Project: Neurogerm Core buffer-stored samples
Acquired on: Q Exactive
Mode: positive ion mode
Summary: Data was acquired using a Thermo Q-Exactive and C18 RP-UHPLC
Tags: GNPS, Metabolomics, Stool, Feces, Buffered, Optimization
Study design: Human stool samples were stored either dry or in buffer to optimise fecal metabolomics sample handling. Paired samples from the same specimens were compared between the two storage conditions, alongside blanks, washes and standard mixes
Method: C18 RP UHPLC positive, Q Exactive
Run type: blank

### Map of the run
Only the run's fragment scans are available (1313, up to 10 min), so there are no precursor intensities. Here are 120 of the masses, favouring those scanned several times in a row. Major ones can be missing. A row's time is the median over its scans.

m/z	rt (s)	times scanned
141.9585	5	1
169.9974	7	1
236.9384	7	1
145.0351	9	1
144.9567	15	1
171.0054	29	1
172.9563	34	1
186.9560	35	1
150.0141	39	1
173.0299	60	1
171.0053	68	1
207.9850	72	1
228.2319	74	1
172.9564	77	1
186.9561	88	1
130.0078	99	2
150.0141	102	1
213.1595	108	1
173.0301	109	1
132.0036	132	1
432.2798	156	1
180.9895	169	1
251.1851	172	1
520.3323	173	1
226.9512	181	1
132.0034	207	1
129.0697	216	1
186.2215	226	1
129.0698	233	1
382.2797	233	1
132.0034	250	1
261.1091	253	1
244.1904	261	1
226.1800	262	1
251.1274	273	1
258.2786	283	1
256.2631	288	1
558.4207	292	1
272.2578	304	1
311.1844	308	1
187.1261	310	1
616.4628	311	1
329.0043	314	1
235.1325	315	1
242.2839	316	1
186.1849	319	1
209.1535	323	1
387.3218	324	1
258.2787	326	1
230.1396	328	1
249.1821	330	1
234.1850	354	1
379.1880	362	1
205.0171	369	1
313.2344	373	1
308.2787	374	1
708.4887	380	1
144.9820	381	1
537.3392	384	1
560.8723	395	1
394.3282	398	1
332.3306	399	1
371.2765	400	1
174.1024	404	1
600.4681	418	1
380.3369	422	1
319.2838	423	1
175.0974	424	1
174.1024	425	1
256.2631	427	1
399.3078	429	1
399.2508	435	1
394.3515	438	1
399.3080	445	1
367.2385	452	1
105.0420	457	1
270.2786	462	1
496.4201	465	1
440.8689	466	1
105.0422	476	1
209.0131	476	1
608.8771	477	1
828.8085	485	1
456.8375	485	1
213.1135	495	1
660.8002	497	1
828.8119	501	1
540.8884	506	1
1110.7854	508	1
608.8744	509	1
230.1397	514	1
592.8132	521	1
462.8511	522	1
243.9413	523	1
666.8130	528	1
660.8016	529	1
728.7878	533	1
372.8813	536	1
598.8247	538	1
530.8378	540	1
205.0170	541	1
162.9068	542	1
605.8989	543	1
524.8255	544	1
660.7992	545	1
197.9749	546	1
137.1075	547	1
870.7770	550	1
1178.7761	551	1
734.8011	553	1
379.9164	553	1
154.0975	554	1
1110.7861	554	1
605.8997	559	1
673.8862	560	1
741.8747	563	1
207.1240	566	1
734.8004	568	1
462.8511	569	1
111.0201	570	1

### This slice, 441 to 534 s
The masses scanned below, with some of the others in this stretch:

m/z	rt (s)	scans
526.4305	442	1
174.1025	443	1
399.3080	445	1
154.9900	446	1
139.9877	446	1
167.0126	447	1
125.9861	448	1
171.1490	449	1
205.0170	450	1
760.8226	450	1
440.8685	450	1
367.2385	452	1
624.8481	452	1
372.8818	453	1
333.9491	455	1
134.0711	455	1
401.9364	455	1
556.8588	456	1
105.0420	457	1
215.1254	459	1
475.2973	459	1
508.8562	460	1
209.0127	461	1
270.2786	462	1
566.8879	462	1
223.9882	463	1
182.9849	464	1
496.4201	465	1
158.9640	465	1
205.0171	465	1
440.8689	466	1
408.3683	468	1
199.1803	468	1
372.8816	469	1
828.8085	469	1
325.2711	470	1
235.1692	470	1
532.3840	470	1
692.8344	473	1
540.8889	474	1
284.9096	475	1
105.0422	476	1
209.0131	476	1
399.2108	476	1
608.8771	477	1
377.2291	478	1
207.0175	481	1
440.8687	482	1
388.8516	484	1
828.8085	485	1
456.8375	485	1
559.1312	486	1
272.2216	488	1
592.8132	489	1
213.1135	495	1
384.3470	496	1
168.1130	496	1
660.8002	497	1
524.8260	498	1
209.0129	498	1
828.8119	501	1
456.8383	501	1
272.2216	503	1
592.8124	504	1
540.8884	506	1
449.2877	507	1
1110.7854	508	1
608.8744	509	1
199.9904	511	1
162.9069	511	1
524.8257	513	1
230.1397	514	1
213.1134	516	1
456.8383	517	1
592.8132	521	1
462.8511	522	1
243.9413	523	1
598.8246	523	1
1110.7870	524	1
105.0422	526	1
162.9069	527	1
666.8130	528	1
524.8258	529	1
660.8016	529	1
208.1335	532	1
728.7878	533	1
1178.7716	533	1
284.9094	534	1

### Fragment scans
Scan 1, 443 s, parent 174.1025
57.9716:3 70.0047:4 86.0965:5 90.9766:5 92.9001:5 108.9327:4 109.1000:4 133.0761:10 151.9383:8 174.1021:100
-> Best ion formula, uncertain: C10H12N3+.

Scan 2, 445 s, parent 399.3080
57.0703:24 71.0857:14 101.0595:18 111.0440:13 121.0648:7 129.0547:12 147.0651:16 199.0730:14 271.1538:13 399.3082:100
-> C21H44NaO5+; most likely C21H44O5 as [M+Na]+. No structure assigned. Confidence 0.80. Likely class: Organooxygen compounds. Another ion of the same compound would help confirm this.
Peaks:
  m/z 57.0703 C4H9+
  m/z 71.0857 C5H11+
  m/z 101.0595 C5H9O2+
  m/z 111.0440 C6H7O2+
  m/z 121.0648 C8H9O+
  m/z 129.0547 C6H9O3+
  m/z 147.0651 C6H11O4+
  m/z 399.3082 C21H44NaO5+ (precursor)

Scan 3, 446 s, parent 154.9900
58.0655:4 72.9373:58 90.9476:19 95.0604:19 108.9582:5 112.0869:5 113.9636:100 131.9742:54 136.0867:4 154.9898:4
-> Likely inorganic or metal-containing ion. Confidence 0.80.

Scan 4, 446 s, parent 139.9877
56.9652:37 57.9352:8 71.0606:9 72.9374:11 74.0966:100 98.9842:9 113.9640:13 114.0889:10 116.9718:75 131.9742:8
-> Likely inorganic or metal-containing ion. Confidence 0.80.

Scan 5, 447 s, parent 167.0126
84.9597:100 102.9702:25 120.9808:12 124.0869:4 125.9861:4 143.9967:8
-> Likely inorganic or metal-containing ion. Confidence 0.80.

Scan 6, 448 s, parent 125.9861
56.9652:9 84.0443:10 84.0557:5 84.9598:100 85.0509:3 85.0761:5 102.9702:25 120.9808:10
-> Probably not a sample metabolite as such: calcium adduct ion, CaC3H4NO2+. Confidence 0.65.

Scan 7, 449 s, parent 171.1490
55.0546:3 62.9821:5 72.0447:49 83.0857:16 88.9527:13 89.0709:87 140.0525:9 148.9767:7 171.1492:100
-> C9H19N2O+; most likely C9H18N2O as [M+H]+. No structure assigned. Confidence 0.88.
Peaks:
  m/z 72.0447 C3H6NO+ loss of C6H13N
  m/z 83.0857 C6H11+ loss of C3H8N2O
  m/z 89.0709 C3H9N2O+ loss of C6H10
  m/z 171.1492 C9H19N2O+ (precursor)
Candidates for C9H18N2O [M+H]+, with the chance of each:
  27% 3-Cyclohexyl-1,1-dimethylurea, CN(C)C(=O)NC1CCCCC1
  73% other

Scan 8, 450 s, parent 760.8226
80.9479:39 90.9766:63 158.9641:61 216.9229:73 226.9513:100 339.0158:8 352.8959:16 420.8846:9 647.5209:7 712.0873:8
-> Probably not a sample metabolite as such: salt cluster ion, C10H10O20ClNa12+. Confidence 0.74.

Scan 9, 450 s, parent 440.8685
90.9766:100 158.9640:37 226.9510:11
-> Likely inorganic or metal-containing ion. Confidence 0.80.

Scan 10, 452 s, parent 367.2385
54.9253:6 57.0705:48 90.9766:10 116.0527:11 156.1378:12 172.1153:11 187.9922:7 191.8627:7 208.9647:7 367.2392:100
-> Ranked ion formulas (unconfirmed): C23H31N2O2+ 0.13.

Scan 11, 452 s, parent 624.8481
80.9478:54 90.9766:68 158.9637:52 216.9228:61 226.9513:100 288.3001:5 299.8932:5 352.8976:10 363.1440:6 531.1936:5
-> Likely inorganic or metal-containing ion. Confidence 0.80.

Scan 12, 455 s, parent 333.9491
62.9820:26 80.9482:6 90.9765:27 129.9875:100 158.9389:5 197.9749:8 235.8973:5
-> Likely inorganic or metal-containing ion. Confidence 0.80.

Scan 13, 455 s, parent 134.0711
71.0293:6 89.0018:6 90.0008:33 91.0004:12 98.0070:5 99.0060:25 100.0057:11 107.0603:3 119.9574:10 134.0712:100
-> Best ion formula, uncertain: C7H8N3+. The call may need more than this one scan.

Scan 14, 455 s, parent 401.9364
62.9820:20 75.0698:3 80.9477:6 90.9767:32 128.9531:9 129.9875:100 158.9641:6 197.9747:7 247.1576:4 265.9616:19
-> Likely inorganic or metal-containing ion. Confidence 0.80.

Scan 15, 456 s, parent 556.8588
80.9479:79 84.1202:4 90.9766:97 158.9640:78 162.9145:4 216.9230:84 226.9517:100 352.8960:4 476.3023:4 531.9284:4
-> Likely inorganic or metal-containing ion. Confidence 0.80.

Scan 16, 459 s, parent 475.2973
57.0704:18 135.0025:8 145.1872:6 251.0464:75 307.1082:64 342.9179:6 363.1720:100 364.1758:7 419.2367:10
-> [M+H]+ of C28H43O4P; best candidate, uncertain: bis(2,4-ditert-butylphenyl) hydrogen phosphate, CC(C)(C)c1ccc(OP(=O)(O)Oc2ccc(C(C)(C)C)cc2C(C)(C)C)c(C(C)(C)C)c1. Confidence 0.58. Likely class: Organic phosphoric acids and derivatives.
Peaks:
  m/z 57.0704 C4H9+
  m/z 251.0464 C12H12O4P+
  m/z 307.1082 C16H20O4P+
  m/z 363.1720 C20H28O4P+
  m/z 419.2367 C24H36O4P+ loss of C4H8
Candidates for C28H43O4P [M+H]+, with the chance of each:
  58% bis(2,4-ditert-butylphenyl) hydrogen phosphate, CC(C)(C)c1ccc(OP(=O)(O)Oc2ccc(C(C)(C)C)cc2C(C)(C)C)c(C(C)(C)C)c1
  42% other

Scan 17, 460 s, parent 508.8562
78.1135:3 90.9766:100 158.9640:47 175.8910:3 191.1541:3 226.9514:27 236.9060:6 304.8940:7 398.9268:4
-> Likely inorganic or metal-containing ion. Confidence 0.80.

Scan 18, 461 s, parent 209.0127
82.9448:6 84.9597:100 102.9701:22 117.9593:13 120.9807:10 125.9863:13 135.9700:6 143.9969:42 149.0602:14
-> Likely inorganic or metal-containing ion. Confidence 0.80.

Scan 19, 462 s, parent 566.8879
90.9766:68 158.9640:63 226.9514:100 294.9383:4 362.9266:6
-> Likely salt cluster ion. Confidence 0.80.

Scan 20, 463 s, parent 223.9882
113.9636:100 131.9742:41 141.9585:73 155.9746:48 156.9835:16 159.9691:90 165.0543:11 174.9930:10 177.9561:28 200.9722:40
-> Likely inorganic or metal-containing ion. Confidence 0.80.

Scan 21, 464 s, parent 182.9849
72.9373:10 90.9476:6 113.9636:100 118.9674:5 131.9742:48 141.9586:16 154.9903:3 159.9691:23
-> Likely inorganic or metal-containing ion. Confidence 0.80.

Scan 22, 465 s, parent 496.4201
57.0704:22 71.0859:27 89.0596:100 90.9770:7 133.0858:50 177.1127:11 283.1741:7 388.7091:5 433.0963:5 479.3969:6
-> Tentatively 3,6,9,12,15,18-Hexaoxadotriacontan-1-ol, CCCCCCCCCCCCCCOCCOCCOCCOCCOCCOCCO or a related isomer (C26H54O7, [M+NH4]+). Confidence 0.57.
Peaks:
  m/z 57.0704 C4H9+
  m/z 71.0859 C5H11+
  m/z 283.1741 C12H27O7+

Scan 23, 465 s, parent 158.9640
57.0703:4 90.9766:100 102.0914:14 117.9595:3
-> Likely salt cluster ion. Confidence 0.80.

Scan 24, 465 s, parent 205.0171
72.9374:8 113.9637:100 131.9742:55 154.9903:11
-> Likely inorganic or metal-containing ion. Confidence 0.80.

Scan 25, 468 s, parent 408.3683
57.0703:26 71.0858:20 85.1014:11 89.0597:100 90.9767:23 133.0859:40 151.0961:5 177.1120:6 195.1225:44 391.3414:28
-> Tentatively 2-[2-[2-(2-tetradecoxyethoxy)ethoxy]ethoxy]ethanol, CCCCCCCCCCCCCCOCCOCCOCCOCCO or a related isomer (C22H46O5, [M+NH4]+). Confidence 0.68.
Peaks:
  m/z 57.0703 C4H9+
  m/z 71.0858 C5H11+
  m/z 85.1014 C6H13+
  m/z 151.0961 C6H15O4+
  m/z 195.1225 C8H19O5+
  m/z 391.3414 C22H47O5+ loss of NH3

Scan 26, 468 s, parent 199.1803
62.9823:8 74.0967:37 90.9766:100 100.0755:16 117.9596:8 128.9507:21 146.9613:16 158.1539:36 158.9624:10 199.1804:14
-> Best ion formula, uncertain: C11H23N2O+. Much of the strong signal is not assigned to this ion.

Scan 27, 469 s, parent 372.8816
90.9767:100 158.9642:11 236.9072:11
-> Likely inorganic or metal-containing ion. Confidence 0.80.

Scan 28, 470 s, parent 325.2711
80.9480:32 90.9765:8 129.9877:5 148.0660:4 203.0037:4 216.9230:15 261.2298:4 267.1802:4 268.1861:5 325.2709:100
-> The ion is C18H38NaO3+. Another ion of the same compound would help confirm this.

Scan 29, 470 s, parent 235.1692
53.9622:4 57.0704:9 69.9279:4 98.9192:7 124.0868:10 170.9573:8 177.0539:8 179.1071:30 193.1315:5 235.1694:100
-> The ion is C15H23O2+. This scan alone may not settle the call.

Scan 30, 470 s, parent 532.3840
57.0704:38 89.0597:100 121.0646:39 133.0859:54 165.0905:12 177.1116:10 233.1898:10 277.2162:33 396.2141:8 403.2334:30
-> [M+NH4]+ of C28H50O8, probably CC(C)(C)CC(C)(C)c1ccc(OCCOCCOCCOCCOCCOCCOCCO)cc1. Confidence 0.76. Likely class: Benzene and substituted derivatives.
Peaks:
  m/z 57.0704 C4H9+ from *C(C)(C)C
  m/z 121.0646 C8H9O+
  m/z 165.0905 C10H13O2+
  m/z 233.1898 C16H25O+ from *CCOc1ccc(C(C)(C)CC(C)(C)C)cc1
  m/z 277.2162 C18H29O2+ from *CCOCCOc1ccc(C(C)(C)CC(C)(C)C)cc1
  m/z 403.2334 C20H35O8+ from *c1ccc(OCCOCCOCCOCCOCCOCCOCCO)cc1
Candidates for C28H50O8 [M+NH4]+, with the chance of each:
  76% CC(C)(C)CC(C)(C)c1ccc(OCCOCCOCCOCCOCCOCCOCCO)cc1
  24% other

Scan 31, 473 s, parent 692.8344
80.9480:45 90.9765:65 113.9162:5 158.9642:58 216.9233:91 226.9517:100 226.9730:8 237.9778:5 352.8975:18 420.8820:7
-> Likely inorganic or metal-containing ion. Confidence 0.80.

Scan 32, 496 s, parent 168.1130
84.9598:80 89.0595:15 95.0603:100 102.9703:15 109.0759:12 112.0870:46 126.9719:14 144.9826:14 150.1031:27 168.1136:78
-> Tentatively N-[2-(1H-imidazol-5-yl)ethyl]propanamide, CCC(=O)NCCc1cnc[nH]1 or a related isomer (C8H13N3O, [M+H]+). This structure is predicted, not taken from a compound database. Confidence 0.57.
Peaks:
  m/z 95.0603 C5H7N2+ loss of C3H7NO
  m/z 109.0759 C6H9N2+ loss of C2H5NO
  m/z 112.0870 C5H10N3+ loss of C3H4O
  m/z 150.1031 C8H12N3+ loss of H2O
  m/z 168.1136 C8H14N3O+ (precursor)

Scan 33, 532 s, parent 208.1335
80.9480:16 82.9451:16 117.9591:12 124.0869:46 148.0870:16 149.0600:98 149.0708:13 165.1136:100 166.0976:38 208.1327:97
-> Best ion formula, uncertain: C12H18NO2+. The call may need more than this one scan.

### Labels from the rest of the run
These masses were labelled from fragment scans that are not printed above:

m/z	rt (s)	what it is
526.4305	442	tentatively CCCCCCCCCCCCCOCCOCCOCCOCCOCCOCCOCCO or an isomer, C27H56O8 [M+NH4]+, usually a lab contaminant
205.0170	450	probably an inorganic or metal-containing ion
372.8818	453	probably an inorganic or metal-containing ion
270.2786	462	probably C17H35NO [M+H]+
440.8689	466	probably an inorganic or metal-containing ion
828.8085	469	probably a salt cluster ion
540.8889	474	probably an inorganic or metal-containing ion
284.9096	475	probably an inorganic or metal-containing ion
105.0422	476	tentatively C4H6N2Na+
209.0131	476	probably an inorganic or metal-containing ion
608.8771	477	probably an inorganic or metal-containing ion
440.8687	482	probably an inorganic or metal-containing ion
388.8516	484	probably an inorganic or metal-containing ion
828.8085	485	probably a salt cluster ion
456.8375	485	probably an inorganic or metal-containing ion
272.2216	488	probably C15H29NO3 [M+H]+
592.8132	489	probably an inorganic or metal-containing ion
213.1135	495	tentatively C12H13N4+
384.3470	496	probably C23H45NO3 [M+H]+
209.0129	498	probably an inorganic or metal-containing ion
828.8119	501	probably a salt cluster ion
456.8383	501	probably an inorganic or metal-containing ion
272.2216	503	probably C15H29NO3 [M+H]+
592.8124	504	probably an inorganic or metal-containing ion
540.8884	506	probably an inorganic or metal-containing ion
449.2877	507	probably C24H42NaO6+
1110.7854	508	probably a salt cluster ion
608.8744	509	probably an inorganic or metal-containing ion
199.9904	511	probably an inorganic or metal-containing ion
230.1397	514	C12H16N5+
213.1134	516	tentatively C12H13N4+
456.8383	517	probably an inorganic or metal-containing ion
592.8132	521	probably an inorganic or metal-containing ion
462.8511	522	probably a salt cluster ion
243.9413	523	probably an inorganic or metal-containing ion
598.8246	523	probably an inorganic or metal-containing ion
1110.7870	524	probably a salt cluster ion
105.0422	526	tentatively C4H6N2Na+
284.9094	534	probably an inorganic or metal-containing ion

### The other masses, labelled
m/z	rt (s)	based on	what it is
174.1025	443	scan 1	tentatively C10H12N3+
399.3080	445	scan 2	probably C21H44O5 [M+Na]+
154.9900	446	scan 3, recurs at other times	probably an inorganic or metal-containing ion (perhaps background, or a peak's tail)
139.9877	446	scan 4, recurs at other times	probably an inorganic or metal-containing ion (perhaps background, or a peak's tail)
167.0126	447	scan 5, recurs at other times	probably an inorganic or metal-containing ion (perhaps background, or a peak's tail)
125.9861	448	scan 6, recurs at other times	probably a calcium adduct ion (perhaps background, or a peak's tail)
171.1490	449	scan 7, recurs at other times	probably C9H18N2O [M+H]+ (perhaps background, or a peak's tail)
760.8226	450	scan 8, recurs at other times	probably a salt cluster ion (perhaps background, or a peak's tail)
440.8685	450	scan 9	probably an inorganic or metal-containing ion
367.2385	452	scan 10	not assigned
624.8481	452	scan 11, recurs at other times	probably an inorganic or metal-containing ion (perhaps background, or a peak's tail)
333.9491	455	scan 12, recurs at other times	probably an inorganic or metal-containing ion (perhaps background, or a peak's tail)
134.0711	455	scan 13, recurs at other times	tentatively C7H8N3+ (perhaps background, or a peak's tail)
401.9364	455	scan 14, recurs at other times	probably an inorganic or metal-containing ion (perhaps background, or a peak's tail)
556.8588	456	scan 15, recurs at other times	probably an inorganic or metal-containing ion (perhaps background, or a peak's tail)
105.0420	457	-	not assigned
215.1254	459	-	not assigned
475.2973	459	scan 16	tentatively bis(2,4-ditert-butylphenyl) hydrogen phosphate, C28H43O4P [M+H]+, usually a lab contaminant
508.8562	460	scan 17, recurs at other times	probably an inorganic or metal-containing ion (perhaps background, or a peak's tail)
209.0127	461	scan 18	probably an inorganic or metal-containing ion
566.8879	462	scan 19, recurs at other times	probably a salt cluster ion (perhaps background, or a peak's tail)
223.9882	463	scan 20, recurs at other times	probably an inorganic or metal-containing ion (perhaps background, or a peak's tail)
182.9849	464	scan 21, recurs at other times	probably an inorganic or metal-containing ion (perhaps background, or a peak's tail)
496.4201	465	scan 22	tentatively 3,6,9,12,15,18-Hexaoxadotriacontan-1-ol or an isomer, C26H54O7 [M+NH4]+, usually a lab contaminant
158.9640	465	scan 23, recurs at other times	probably a salt cluster ion (perhaps background, or a peak's tail)
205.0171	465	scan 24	probably an inorganic or metal-containing ion
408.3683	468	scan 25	tentatively 2-[2-[2-(2-tetradecoxyethoxy)ethoxy]ethoxy]ethanol or an isomer, C22H46O5 [M+NH4]+, usually a lab contaminant
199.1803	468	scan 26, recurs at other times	tentatively C11H23N2O+ (the spectrum may be mixed) (perhaps background, or a peak's tail)
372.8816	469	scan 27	probably an inorganic or metal-containing ion
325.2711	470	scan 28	probably C18H38NaO3+
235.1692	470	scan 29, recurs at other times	probably C15H23O2+ (perhaps background, or a peak's tail)
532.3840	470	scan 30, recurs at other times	likely CC(C)(C)CC(C)(C)c1ccc(OCCOCCOCCOCCOCCOCCOCCO)cc1, C28H50O8 [M+NH4]+, usually a lab contaminant (perhaps background, or a peak's tail)
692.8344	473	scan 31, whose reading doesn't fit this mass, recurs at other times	not assigned (perhaps background, or a peak's tail)
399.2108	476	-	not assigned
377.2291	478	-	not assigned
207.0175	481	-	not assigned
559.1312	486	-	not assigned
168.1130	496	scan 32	tentatively N-[2-(1H-imidazol-5-yl)ethyl]propanamide or an isomer, C8H13N3O [M+H]+
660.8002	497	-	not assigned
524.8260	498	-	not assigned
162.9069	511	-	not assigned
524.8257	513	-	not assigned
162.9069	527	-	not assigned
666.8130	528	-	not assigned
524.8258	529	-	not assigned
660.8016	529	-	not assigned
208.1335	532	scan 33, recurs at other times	tentatively C12H18NO2+ (perhaps background, or a peak's tail)
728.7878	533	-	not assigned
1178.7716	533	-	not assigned